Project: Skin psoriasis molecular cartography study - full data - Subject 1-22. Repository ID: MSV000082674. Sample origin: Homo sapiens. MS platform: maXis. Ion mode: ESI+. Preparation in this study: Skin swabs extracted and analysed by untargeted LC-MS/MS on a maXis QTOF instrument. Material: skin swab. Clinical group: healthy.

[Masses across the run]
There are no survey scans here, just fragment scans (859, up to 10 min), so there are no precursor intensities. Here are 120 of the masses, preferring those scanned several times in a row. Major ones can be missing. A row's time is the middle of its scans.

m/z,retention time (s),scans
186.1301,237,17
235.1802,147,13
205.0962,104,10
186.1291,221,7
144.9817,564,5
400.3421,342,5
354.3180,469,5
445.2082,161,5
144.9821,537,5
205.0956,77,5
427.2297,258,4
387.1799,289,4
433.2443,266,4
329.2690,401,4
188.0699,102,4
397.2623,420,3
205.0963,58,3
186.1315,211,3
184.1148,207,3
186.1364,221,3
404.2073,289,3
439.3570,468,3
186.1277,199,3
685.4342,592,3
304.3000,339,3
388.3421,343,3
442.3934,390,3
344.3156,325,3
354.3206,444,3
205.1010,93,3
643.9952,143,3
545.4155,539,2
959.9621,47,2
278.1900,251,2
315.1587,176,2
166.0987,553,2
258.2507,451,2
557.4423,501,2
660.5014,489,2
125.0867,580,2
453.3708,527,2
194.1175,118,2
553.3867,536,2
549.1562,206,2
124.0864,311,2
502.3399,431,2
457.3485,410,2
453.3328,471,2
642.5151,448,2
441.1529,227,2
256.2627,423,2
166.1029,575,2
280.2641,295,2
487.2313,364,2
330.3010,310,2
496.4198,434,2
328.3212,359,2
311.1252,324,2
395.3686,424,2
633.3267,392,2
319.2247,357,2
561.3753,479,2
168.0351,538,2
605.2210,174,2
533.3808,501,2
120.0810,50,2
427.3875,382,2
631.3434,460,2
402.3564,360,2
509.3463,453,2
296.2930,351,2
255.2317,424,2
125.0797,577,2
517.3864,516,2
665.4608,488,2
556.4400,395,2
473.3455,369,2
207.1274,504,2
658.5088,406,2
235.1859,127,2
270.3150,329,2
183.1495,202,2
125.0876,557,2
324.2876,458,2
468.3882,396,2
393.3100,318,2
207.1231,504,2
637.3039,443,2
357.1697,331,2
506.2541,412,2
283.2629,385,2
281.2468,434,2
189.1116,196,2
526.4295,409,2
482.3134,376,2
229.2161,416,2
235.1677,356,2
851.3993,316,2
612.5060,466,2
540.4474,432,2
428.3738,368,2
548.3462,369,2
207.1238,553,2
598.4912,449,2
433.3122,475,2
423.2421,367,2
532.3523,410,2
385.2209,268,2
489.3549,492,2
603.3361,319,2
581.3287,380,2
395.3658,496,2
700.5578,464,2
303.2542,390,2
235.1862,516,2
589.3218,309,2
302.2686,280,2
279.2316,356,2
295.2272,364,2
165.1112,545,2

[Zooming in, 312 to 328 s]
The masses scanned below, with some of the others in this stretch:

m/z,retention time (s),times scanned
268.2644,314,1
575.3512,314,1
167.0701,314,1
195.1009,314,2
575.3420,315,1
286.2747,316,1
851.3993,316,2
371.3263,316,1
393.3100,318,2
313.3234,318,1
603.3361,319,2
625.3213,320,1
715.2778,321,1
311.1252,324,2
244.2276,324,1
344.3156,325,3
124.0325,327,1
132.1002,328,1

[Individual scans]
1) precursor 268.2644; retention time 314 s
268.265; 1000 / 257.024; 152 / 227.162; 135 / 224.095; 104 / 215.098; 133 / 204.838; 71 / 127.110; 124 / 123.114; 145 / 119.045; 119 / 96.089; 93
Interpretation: Composition C17H34NO+; not identified further. This scan alone may not settle the call.

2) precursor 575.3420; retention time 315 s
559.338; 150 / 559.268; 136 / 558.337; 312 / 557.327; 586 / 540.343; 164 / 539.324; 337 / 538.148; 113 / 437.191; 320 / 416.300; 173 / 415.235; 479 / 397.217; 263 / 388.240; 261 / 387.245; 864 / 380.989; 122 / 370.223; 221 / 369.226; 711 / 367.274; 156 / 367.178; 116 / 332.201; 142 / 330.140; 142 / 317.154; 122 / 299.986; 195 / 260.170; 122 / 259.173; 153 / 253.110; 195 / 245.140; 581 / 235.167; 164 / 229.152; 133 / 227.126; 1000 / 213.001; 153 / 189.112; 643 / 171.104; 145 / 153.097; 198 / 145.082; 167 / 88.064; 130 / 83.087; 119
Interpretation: Composition C29H51O11+; not identified further. This scan alone may not settle the call.

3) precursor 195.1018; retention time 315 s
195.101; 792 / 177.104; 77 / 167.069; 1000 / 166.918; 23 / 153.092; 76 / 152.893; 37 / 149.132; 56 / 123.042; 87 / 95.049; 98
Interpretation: Likely formula C11H14O3 ([M+H]+, ion C11H15O3+).
Candidates for C11H14O3 [M+H]+, with the chance of each: CCOc1cc2c(OC)cc1CCO2: 0.14; 1-(5-ethoxy-2-methoxyphenyl)ethanone, CCOc1ccc(OC)c(C(C)=O)c1: 0.05; 3,5-dimethoxy-4-prop-2-enylphenol, C=CCc1c(OC)cc(O)cc1OC: 0.04; something else: 0.77
Peak assignments: 95.049 C6H7O+; 153.092 C9H13O2+ (C2H2O lost); 167.069 C9H11O3+ (C2H4 lost); 195.101 precursor

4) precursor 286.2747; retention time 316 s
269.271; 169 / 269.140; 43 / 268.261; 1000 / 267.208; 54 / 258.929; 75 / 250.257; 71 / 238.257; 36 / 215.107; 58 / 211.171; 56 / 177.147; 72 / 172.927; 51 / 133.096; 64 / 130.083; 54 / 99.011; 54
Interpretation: Composition C17H36NO2+; not identified further. This scan alone may not settle the call.
Peak assignments: 268.261 C17H34NO+ (H2O lost)

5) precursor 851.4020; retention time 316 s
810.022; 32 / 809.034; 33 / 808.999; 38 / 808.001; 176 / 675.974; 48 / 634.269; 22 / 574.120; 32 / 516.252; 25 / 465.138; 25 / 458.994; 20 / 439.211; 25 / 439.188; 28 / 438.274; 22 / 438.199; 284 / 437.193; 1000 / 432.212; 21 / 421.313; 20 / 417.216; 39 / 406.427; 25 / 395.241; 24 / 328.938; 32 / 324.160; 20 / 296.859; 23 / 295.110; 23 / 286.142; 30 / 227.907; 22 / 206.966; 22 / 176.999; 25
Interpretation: Tentative composition C48H60NaO12+.

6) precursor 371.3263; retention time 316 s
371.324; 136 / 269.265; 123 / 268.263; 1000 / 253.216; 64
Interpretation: Tentative composition C21H43N2O3+.
Peak assignments: 253.216 C16H29O2+; 268.263 C17H34NO+; 371.324 precursor

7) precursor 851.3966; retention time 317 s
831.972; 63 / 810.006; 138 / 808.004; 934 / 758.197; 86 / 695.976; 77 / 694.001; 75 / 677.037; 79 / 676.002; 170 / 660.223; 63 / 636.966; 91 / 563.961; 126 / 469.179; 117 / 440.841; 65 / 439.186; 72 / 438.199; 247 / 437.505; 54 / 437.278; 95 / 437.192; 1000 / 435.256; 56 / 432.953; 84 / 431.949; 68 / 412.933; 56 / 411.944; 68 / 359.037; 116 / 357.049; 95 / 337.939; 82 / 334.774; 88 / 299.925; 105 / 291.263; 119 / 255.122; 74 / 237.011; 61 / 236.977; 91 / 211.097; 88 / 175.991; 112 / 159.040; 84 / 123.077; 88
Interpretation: Tentative composition C48H60NaO12+. This scan alone may not settle the call.

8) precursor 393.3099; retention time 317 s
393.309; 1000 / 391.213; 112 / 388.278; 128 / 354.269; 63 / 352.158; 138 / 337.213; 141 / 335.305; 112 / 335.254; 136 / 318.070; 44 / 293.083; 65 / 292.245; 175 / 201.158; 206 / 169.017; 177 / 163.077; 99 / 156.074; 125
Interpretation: Tentative composition C21H42N2NaO3+. This scan alone may not settle the call.

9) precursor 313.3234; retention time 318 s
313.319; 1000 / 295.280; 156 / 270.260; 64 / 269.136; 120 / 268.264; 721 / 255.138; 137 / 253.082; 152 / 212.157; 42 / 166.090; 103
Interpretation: Likely formula C19H40N2O ([M+H]+, ion C19H41N2O+). This scan alone may not settle the call.
Candidates for C19H40N2O [M+H]+, with the chance of each: N-[3-(dimethylamino)propyl]tetradecanamide, CCCCCCCCCCCCCC(=O)NCCCN(C)C: 0.34; N-[2-(dimethylamino)ethyl]pentadecanamide, CCCCCCCCCCCCCCC(=O)NCCN(C)C: 0.08; N-[3-(dimethylamino)propyl]-2-hexyloctanamide, CCCCCCC(CCCCCC)C(=O)NCCCN(C)C: 0.03; N-[2-(dimethylamino)ethyl]-N-methyltetradecanamide, CCCCCCCCCCCCCC(=O)N(C)CCN(C)C: 0.03; something else: 0.52
Peak assignments: 268.264 C17H34NO+ (C2H7N lost); 313.319 precursor

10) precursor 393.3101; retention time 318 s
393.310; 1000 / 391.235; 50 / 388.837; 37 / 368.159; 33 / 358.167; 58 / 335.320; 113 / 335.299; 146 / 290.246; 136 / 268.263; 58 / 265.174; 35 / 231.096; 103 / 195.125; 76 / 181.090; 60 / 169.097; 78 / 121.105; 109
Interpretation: Tentative composition C21H42N2NaO3+. This ion alone may not settle the call.

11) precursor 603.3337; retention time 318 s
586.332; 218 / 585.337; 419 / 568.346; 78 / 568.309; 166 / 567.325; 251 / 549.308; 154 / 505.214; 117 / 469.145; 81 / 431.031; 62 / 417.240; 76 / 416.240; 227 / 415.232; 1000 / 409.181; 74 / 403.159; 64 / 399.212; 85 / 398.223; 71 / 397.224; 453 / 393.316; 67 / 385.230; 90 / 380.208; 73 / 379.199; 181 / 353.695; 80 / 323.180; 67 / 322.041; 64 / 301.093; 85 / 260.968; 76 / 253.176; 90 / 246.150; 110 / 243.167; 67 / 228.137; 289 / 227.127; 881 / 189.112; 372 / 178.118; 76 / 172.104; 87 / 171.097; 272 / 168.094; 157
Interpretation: Tentative composition C30H51O12+.
Peak assignments: 168.094 C13H12+•; 189.112 C9H17O4+; 227.127 C12H19O4+; 301.093 C13H17O8+; 323.180 C25H23+; 393.316 C28H41O+; 397.224 C21H33O7+; 403.159 C18H27O10+; 415.232 C21H35O8+; 416.240 C21H36O8+•; 549.308 C30H45O9+ (3 H2O lost); 586.332 C30H50O11+•

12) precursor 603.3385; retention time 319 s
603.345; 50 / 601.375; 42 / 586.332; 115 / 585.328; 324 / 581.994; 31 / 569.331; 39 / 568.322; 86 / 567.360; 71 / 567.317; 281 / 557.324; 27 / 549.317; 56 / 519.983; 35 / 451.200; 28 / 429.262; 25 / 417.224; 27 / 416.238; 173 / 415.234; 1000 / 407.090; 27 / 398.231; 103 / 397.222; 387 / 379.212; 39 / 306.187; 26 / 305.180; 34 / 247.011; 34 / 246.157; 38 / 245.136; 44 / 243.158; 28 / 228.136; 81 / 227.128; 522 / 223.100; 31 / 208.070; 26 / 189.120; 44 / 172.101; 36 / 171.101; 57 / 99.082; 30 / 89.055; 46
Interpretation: Tentative composition C30H51O12+.
Peak assignments: 171.101 C9H15O3+; 227.128 C12H19O4+; 397.222 C21H33O7+; 398.231 C21H34O7+•; 415.234 C21H35O8+; 567.317 C30H47O10+ (2 H2O lost); 585.328 C30H49O11+ (H2O lost)

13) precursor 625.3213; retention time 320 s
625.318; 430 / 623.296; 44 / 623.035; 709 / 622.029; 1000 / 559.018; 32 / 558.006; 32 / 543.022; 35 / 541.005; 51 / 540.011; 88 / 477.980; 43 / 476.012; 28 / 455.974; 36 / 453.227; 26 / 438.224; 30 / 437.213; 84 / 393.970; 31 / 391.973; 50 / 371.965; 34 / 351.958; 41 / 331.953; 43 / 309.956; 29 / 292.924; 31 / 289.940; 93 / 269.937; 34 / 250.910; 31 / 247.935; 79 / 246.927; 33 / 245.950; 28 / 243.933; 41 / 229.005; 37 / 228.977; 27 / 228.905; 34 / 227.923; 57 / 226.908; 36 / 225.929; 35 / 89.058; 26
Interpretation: Tentative composition C30H50NaO12+. This scan alone may not settle the call. Much of the strong signal is not assigned to this ion.

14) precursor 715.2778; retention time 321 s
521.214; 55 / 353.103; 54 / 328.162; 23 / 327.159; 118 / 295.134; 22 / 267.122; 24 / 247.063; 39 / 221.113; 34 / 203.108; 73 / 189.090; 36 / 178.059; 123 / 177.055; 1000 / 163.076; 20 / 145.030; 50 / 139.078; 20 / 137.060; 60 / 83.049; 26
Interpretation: Likely COc1cc(C=CC(=O)OCC(Cc2ccc(O)c(OC)c2)C(COC(=O)C=Cc2ccc(O)c(OC)c2)Cc2ccc(O)c(OC)c2)ccc1O (C40H42O12, [M+H]+). Likely class: Dibenzylbutane lignans.
Candidates for C40H42O12 [M+H]+, with the chance of each: COc1cc(C=CC(=O)OCC(Cc2ccc(O)c(OC)c2)C(COC(=O)C=Cc2ccc(O)c(OC)c2)Cc2ccc(O)c(OC)c2)ccc1O: 0.71; COc1ccc(C=CC(=O)OCC(Cc2ccc(O)c(OC)c2)C(COC(=O)C=Cc2ccc(O)c(OC)c2)Cc2ccc(O)c(OC)c2)cc1O: 0.04; something else: 0.25
Peak assignments: 137.060 C8H9O2+ (piece *Cc1ccc(O)c(OC)c1); 177.055 C10H9O3+ feruloyl acylium; 203.108 C13H15O2+; 327.159 C20H23O4+; 353.103 C20H17O6+

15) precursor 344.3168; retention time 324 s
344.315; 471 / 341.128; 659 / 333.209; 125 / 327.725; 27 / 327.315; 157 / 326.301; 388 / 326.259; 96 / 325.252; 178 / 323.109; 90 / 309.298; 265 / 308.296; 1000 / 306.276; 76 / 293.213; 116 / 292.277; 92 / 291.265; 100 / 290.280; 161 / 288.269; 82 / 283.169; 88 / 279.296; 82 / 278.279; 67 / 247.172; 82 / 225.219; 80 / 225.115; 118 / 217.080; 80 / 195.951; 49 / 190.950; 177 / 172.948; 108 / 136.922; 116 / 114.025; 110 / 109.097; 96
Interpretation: Composition C20H42NO3+; not identified further. Much of the strong signal is not assigned to this ion.

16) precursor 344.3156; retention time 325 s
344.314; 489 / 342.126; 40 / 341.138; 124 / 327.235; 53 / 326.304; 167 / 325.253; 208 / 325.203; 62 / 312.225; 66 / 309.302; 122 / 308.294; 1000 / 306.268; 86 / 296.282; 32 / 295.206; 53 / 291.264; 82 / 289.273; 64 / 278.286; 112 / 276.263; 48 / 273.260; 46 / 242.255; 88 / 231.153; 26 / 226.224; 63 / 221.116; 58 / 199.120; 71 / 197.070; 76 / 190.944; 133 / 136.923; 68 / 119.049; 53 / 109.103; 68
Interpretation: Composition C20H42NO3+; not identified further.
Peak assignments: 289.273 C17H37O3+ (C3H5N lost); 308.294 C20H38NO+ (2 H2O lost); 326.304 C20H40NO2+ (H2O lost); 344.314 precursor

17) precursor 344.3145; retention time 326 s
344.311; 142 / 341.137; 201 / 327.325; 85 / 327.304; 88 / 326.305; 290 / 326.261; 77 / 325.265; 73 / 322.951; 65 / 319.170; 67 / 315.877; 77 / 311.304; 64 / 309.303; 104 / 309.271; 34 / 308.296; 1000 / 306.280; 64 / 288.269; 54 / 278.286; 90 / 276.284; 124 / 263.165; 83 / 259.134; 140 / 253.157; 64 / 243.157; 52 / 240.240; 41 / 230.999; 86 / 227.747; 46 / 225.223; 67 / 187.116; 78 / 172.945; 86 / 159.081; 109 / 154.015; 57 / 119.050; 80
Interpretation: Likely formula C20H41NO3 ([M+H]+, ion C20H42NO3+).
Peak assignments: 308.296 C20H38NO+ (2 H2O lost); 326.305 C20H40NO2+ (H2O lost)

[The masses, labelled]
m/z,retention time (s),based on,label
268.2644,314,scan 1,probably C17H34NO+
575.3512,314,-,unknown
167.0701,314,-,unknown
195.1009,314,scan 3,probably C11H14O3 [M+H]+
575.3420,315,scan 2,probably C29H51O11+
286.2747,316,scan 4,probably C17H36NO2+
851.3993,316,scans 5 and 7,tentatively C48H60NaO12+
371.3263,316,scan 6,tentatively C21H43N2O3+
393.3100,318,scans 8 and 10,tentatively C21H42N2NaO3+
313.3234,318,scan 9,probably C19H40N2O [M+H]+
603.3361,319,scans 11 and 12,tentatively C30H51O12+
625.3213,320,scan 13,tentatively C30H50NaO12+ (the spectrum may be mixed)
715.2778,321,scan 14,"likely COc1cc(C=CC(=O)OCC(Cc2ccc(O)c(OC)c2)C(COC(=O)C=Cc2ccc(O)c(OC)c2)Cc2ccc(O)c(OC)c2)ccc1O, C40H42O12 [M+H]+"
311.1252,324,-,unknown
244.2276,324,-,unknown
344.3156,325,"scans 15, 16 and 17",probably C20H41NO3 [M+H]+
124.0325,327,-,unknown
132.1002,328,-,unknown